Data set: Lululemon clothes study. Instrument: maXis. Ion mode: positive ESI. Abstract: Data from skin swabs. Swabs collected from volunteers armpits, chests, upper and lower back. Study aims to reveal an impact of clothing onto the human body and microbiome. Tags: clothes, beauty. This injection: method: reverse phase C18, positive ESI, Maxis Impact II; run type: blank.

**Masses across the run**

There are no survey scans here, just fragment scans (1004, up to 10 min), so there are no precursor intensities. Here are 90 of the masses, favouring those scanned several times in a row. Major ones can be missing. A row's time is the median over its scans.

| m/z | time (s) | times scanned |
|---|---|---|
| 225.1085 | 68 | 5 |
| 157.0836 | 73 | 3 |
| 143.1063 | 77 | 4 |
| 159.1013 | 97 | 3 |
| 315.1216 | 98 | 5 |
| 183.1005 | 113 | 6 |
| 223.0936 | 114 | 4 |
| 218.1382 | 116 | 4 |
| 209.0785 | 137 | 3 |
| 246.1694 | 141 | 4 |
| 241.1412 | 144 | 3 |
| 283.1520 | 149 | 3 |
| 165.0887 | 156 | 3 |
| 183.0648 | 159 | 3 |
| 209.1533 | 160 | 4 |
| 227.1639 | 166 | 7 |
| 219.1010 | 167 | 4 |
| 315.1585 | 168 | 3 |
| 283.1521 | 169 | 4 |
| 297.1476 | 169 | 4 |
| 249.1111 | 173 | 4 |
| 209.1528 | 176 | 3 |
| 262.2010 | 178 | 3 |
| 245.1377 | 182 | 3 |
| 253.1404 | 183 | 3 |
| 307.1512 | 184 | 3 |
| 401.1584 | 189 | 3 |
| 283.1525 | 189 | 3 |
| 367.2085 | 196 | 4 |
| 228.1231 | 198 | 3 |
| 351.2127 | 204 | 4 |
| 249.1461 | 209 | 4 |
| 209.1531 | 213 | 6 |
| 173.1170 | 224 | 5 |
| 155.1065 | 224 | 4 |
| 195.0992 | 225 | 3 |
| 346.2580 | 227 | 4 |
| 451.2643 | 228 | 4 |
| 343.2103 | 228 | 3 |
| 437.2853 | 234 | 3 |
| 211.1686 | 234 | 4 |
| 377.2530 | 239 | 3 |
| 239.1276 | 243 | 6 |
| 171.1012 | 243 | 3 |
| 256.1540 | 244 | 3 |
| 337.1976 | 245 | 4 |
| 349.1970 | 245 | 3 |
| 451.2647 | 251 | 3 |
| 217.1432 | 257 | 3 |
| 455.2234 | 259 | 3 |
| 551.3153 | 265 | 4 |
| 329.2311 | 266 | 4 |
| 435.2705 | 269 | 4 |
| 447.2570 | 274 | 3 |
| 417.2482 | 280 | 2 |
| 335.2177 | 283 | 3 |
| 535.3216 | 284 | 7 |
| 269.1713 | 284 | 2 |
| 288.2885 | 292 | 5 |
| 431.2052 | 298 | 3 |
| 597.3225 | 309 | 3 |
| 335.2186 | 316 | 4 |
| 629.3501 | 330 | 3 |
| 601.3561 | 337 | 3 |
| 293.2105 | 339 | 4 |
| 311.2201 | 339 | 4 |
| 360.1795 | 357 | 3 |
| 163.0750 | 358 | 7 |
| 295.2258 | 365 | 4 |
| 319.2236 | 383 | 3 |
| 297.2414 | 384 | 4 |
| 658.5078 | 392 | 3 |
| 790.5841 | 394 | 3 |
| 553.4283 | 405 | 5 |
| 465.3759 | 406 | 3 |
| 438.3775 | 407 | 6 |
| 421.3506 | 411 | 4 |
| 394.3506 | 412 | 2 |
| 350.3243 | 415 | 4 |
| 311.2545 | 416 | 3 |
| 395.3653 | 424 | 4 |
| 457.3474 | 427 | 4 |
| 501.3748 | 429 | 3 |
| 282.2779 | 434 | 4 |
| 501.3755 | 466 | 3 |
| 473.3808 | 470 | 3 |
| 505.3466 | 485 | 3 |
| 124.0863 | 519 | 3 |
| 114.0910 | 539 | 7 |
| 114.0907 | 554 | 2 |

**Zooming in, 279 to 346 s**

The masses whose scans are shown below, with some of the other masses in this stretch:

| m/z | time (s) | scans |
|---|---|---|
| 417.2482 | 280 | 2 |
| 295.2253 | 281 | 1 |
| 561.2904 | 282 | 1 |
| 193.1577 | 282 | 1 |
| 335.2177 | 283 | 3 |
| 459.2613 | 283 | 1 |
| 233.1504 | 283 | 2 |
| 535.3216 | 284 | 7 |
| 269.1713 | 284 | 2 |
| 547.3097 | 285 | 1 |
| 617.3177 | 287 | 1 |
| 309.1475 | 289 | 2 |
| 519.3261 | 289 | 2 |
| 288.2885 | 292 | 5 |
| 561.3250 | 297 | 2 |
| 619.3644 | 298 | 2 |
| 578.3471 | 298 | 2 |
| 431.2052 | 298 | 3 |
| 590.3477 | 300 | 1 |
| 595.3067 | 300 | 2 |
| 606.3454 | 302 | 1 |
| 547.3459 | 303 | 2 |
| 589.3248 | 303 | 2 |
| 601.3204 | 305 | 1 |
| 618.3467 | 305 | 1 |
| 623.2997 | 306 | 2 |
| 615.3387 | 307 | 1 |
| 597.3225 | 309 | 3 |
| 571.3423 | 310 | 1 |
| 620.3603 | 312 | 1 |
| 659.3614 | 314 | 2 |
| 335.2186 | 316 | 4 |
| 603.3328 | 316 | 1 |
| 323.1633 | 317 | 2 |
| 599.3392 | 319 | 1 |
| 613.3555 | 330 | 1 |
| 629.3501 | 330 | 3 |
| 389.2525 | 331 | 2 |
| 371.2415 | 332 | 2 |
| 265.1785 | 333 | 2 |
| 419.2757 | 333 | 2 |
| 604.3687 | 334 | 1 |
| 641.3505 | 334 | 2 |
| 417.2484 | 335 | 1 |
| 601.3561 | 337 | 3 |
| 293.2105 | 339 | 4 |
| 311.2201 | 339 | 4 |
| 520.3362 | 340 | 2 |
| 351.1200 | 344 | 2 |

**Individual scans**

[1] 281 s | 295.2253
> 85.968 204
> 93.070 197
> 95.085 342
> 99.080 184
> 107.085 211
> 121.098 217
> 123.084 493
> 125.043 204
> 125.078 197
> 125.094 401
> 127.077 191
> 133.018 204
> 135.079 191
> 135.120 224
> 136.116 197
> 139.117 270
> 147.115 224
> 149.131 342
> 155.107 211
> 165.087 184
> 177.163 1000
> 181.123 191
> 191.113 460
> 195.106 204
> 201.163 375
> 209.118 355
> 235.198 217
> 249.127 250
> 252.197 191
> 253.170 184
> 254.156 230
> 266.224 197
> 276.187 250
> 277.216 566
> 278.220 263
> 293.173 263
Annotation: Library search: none. Formula: undetermined. Neutral losses: H2O to 277.216. Low-mass fragments fit 127.077 C7H11O2+.

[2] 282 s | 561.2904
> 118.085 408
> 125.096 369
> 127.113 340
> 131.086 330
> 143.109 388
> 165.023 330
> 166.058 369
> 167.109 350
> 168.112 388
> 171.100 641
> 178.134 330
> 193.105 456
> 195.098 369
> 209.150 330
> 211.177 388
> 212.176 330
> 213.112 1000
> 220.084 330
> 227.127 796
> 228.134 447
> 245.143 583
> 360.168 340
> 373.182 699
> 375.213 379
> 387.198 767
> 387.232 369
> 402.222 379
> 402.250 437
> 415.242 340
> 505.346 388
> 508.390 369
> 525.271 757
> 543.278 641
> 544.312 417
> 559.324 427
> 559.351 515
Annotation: Formula only (level 4): C30H34F2N8O, [M+H]+.
Assigned peaks:
  127.113: C8H15O+
  167.109: C5H13F2N4+
  168.112: C8H14N3O+
  212.176: C11H22N3O+
  228.134: C8H15FN7+
  245.143: C15H18FN2+
  543.278: C30H33F2N8+ (H2O lost)

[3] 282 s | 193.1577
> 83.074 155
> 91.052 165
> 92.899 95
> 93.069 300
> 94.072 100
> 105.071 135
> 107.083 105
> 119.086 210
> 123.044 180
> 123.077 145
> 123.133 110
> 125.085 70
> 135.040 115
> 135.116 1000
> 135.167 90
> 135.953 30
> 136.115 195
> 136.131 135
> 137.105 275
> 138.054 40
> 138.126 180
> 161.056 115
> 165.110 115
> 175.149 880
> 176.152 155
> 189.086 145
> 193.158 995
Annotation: Ion C13H21O+, likely [M+H]+ of C13H20O; structure open.
Possible structures for C13H20O [M+H]+ (probability):
  Ionone, CC(=O)C=CC1C(C)=CCCC1(C)C, p=0.22
  beta-ionone, CC(=O)C=CC1=C(C)CCCC1(C)C, p=0.18
  pseudoionone, CC(=O)C=CC=C(C)CCC=C(C)C, p=0.08
  CC(=O)CCC1=C(C)C=CCC1(C)C, p=0.07
  6,8-Nonadien-2-one, 6-methyl-5-(1-methylethylidene)-, C=CC=C(C)C(CCC(C)=O)=C(C)C, p=0.07
  not listed, p=0.38
Assigned peaks:
  91.052: C7H7+ (C6H14O lost)
  93.069: C7H9+ (C6H12O lost)
  105.071: C8H9+ (C5H12O lost)
  119.086: C9H11+ (C4H10O lost)
  135.116: C10H15+ (C3H6O lost)
  175.149: C13H19+ (H2O lost)
  193.158: C13H21O+ precursor

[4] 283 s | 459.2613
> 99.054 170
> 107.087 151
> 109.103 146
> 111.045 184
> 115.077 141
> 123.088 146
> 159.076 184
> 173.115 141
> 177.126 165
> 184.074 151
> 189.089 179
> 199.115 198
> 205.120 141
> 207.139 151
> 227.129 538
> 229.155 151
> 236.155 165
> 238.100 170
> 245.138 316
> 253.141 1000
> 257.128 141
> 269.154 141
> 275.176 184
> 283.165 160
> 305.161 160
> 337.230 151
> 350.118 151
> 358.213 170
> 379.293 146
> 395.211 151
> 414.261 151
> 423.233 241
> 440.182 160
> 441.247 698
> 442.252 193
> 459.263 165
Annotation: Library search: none. Formula: undetermined. Neutral losses: HPO3 to 379.293. Low-mass fragments fit 107.087 C8H11+.

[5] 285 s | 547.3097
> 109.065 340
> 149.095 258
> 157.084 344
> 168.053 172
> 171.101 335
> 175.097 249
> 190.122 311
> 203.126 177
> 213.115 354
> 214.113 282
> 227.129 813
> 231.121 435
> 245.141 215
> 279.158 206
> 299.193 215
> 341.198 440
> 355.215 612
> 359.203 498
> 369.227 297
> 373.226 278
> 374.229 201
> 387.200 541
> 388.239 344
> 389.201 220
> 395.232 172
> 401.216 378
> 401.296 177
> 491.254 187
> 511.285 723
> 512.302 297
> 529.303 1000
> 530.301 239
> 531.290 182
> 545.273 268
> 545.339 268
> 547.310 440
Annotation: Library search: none. Formula: undetermined. Neutral losses: H2O to 529.303, 2 H2O to 511.285.

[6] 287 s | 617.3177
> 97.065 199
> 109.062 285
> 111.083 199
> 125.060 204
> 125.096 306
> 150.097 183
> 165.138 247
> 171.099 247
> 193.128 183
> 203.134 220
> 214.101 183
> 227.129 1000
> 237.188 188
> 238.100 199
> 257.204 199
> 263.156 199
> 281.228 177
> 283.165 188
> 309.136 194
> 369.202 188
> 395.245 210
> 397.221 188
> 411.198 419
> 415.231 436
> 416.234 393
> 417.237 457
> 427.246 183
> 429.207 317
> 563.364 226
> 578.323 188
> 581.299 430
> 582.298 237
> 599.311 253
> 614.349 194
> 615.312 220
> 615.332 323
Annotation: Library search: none. Formula: undetermined. Neutral losses: H2O to 599.311, 2 H2O to 581.299.

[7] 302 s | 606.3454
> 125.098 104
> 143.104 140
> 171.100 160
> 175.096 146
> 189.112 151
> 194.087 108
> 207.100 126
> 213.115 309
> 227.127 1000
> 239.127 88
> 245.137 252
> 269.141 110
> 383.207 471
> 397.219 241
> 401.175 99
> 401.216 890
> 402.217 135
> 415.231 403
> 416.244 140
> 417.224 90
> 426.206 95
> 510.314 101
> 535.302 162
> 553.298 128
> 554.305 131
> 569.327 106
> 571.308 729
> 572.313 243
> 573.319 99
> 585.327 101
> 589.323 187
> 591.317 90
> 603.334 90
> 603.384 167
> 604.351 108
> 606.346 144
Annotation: Composition C29H52NO12+; not identified further. Class: Glycerolipids.
Assigned peaks:
  125.098: C8H13O+
  171.100: C9H15O3+
  175.096: C8H15O4+
  189.112: C9H17O4+
  207.100: C12H15O3+
  227.127: C12H19O4+
  239.127: C13H19O4+
  245.137: C12H21O5+
  269.141: C14H21O5+
  383.207: C20H31O7+
  397.219: C21H33O7+
  401.216: C20H33O8+
  415.231: C21H35O8+ (C8H17NO4 lost)
  553.298: C29H45O10+ (2 H2O + NH3 lost)
  571.308: C29H47O11+ (H2O + NH3 lost)
  589.323: C29H49O12+ (NH3 lost)
  606.346: C29H52NO12+ precursor

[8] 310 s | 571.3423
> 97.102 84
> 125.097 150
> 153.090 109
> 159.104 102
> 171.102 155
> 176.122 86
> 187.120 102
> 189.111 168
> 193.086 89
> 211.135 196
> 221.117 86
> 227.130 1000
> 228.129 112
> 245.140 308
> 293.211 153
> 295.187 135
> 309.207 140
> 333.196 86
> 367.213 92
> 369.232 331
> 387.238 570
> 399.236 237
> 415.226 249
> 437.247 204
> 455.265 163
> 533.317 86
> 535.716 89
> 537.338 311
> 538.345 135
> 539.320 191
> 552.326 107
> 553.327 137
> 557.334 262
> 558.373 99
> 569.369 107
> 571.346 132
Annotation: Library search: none. Formula: undetermined. Neutral losses: CH4O to 539.320. Low-mass fragments fit 97.102 C7H13+.

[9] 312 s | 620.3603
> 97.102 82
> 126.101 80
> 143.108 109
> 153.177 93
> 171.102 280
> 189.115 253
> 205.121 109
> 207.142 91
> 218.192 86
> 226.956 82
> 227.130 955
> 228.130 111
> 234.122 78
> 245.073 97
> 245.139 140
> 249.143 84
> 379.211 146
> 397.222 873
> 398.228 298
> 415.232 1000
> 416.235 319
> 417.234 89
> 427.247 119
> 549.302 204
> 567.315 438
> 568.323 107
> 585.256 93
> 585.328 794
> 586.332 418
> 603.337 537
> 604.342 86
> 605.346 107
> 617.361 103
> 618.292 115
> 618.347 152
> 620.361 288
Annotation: Composition C30H54NO12+; not identified further.
Assigned peaks:
  97.102: C7H13+
  143.108: C8H15O2+
  171.102: C9H15O3+
  205.121: C13H17O2+
  218.192: C15H24N+
  227.130: C12H19O4+
  245.139: C12H21O5+
  397.222: C21H33O7+
  415.232: C21H35O8+
  417.234: C17H37O11+
  549.302: C30H45O9+
  567.315: C30H47O10+ (2 H2O + NH3 lost)
  585.328: C30H49O11+ (H2O + NH3 lost)
  603.337: C30H51O12+ (NH3 lost)
  620.361: C30H54NO12+ precursor

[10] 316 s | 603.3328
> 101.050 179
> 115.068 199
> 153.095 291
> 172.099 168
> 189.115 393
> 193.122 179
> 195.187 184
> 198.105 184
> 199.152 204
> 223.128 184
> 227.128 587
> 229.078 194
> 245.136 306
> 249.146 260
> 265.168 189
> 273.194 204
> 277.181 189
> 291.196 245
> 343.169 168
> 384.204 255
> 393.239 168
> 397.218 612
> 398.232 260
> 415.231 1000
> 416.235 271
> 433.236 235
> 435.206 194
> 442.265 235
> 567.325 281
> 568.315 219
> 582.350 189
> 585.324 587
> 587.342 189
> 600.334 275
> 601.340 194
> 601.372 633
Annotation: Ion formula probably C30H51O12+. This scan alone may not settle the call.

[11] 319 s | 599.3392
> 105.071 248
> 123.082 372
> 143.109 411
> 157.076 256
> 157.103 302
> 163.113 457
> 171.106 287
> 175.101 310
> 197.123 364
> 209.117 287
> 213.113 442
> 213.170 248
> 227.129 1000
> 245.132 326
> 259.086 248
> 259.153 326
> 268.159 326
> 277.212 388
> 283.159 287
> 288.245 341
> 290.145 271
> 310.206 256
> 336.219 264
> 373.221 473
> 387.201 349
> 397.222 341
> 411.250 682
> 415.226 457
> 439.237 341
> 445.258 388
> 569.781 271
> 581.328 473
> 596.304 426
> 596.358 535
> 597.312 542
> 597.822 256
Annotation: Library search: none. Formula candidates: C33H47N2O8+ 0.13. Neutral losses: H2O to 581.328. Low-mass fragments fit 123.082 C8H11O+.

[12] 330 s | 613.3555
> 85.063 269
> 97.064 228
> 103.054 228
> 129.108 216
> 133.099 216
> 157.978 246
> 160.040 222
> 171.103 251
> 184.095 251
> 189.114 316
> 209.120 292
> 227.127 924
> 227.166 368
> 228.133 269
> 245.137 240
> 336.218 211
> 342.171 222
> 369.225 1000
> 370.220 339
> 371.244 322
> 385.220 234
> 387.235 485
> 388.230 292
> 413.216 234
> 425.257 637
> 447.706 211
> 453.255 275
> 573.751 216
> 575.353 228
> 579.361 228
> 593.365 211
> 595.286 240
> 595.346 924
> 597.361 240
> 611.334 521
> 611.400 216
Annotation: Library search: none. Formula: undetermined. Neutral losses: H2O to 595.346.

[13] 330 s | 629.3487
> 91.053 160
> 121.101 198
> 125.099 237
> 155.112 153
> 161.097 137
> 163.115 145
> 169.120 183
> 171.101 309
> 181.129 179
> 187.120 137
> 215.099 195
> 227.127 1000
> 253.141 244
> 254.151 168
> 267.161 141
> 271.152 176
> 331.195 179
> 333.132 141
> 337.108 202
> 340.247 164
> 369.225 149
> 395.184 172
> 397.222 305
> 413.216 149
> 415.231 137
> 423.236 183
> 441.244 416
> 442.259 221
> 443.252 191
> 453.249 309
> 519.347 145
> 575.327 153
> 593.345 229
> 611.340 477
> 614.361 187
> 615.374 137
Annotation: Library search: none. Formula candidates: C37H46FN4O4+ 0.79. Top candidate: [M+H]+ of C37H45FN4O4. Under C37H46FN4O4+: fragments: 611.340 C37H44FN4O3+, 575.327 C35H44FN2O4+, 443.252 C29H32FN2O+, 215.099 C13H12FN2+, 187.120 C7H15N4O2+, 181.129 C5H17N4O3+, 171.101 C9H15O3+, 91.053 C7H7+. Neutral losses: H2O to 611.340.

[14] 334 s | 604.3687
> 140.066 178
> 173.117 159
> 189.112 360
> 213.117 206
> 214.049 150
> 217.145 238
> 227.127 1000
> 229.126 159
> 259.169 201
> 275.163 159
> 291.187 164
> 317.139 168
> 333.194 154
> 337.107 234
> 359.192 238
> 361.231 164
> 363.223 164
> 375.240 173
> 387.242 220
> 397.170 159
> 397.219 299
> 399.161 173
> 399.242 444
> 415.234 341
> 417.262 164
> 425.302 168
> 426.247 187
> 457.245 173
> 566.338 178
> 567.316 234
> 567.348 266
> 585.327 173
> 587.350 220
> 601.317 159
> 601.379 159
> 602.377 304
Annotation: Ion formula probably C30H54NO11+. This ion alone may not settle the call.
Assigned peaks:
  173.117: C9H17O3+
  189.112: C9H17O4+
  214.049: C12H8NO3+
  217.145: C11H21O4+
  227.127: C12H19O4+
  259.169: C17H23O2+
  275.163: C17H23O3+
  317.139: C18H21O5+
  333.194: C16H29O7+
  359.192: C14H31O10+
  375.240: C19H35O7+
  387.242: C20H35O7+
  397.170: C16H29O11+
  397.219: C21H33O7+
  399.242: C21H35O7+
  415.234: C21H35O8+ (C9H19NO3 lost)
  425.302: C28H41O3+
  426.247: C22H36NO7+ (C8H18O4 lost)
  457.245: C23H37O9+ (C7H17NO2 lost)

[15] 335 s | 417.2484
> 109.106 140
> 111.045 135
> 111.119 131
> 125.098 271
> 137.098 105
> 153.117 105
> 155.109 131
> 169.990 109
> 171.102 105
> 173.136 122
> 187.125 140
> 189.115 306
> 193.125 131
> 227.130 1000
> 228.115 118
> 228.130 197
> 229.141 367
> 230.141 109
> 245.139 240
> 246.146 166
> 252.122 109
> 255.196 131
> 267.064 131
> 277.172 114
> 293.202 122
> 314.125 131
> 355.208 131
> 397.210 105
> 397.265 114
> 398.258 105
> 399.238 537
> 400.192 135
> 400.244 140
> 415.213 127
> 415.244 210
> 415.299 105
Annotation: Ion formula probably C21H37O8+.

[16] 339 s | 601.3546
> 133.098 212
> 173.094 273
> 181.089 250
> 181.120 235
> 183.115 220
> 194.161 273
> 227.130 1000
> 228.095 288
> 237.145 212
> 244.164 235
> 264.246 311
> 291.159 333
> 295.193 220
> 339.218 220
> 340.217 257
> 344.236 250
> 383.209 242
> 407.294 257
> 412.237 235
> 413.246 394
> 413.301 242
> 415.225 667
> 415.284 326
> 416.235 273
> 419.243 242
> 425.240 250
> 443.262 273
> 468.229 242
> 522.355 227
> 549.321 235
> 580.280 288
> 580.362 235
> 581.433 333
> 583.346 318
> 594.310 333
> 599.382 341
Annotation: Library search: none. Formula: undetermined. Neutral losses: H2O to 583.346.

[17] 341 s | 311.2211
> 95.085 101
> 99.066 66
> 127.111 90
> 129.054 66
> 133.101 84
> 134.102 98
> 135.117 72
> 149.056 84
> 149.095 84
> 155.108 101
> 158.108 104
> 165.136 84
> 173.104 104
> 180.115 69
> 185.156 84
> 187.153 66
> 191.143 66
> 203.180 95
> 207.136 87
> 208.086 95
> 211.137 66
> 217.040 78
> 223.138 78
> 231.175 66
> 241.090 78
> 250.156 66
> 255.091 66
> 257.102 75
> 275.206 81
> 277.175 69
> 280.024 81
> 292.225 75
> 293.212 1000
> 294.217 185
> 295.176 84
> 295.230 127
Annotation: Ion formula probably C18H31O4+.
Assigned peaks:
  95.085: C7H11+
  127.111: C8H15O+ (C10H16O3 lost)
  129.054: C6H9O3+ (C12H22O lost)
  133.101: C10H13+ (C8H18O4 lost)
  135.117: C10H15+ (C8H16O4 lost)
  149.095: C10H13O+ (C8H18O3 lost)
  155.108: C9H15O2+ (C9H16O2 lost)
  185.156: C11H21O2+ (C7H10O2 lost)
  191.143: C13H19O+ (C5H12O3 lost)
  203.180: C15H23+ (C3H8O4 lost)
  207.136: C13H19O2+ (C5H12O2 lost)
  231.175: C16H23O+
  293.212: C18H29O3+ (H2O lost)

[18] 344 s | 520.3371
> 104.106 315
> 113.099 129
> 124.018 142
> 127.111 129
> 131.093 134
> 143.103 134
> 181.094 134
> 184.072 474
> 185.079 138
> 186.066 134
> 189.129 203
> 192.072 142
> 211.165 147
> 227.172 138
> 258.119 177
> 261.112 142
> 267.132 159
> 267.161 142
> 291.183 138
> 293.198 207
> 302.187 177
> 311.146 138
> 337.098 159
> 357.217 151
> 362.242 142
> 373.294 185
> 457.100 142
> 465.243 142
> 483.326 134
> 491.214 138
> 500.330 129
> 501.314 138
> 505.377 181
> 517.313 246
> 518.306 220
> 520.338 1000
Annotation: Level 3: LPC 18:2 | C26H50NO7P | [M+H]+.
Assigned peaks:
  104.106: C5H14NO+
  127.111: C8H15O+
  184.072: C5H15NO4P+
  185.079: C9H13O4+
  189.129: C13H17O+
  267.161: C15H23O4+
  302.187: C15H29NO3P+
  357.217: C19H34O4P+ (C7H17NO3 lost)
  362.242: C18H37NO4P+ (C8H14O3 lost)
  520.338: C26H51NO7P+ precursor

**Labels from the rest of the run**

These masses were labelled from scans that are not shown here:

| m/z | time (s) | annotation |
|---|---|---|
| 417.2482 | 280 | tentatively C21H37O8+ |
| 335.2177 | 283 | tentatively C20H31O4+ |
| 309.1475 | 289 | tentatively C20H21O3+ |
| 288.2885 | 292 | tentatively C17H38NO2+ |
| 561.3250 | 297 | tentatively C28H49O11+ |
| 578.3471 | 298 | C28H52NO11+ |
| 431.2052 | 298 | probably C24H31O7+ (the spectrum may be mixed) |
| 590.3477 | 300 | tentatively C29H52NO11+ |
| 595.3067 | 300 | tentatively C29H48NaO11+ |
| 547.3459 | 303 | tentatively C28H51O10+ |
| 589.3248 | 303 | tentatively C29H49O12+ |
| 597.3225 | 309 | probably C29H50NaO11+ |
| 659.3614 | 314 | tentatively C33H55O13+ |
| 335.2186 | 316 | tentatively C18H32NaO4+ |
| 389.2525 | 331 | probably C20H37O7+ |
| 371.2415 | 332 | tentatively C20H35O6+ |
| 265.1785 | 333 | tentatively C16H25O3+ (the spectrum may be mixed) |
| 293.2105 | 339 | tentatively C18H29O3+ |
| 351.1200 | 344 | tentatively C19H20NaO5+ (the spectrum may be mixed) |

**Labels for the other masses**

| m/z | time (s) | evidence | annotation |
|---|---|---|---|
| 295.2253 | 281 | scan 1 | not assigned |
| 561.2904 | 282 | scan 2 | probably C30H34F2N8O [M+H]+ |
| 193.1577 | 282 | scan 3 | probably C13H20O [M+H]+ |
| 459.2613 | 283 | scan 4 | not assigned |
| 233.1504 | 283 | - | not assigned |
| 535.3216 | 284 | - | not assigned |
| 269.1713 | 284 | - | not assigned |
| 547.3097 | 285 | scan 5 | not assigned |
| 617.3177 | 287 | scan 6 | not assigned |
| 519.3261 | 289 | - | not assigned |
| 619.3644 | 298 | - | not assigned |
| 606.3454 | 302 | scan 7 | C29H52NO12+ |
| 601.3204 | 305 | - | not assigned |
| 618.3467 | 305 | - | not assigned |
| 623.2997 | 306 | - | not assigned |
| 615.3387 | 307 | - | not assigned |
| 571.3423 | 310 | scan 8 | not assigned |
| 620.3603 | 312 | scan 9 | C30H54NO12+ |
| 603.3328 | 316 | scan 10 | tentatively C30H51O12+ |
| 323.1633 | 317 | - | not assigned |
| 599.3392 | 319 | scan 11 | not assigned |
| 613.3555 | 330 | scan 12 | not assigned |
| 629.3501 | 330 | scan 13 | not assigned |
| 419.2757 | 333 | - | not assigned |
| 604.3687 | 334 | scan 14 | tentatively C30H54NO11+ |
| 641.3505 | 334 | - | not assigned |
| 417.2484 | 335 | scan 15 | tentatively C21H37O8+ |
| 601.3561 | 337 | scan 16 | not assigned |
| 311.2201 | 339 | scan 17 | tentatively C18H31O4+ |
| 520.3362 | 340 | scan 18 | LPC 18:2, C26H50NO7P [M+H]+ |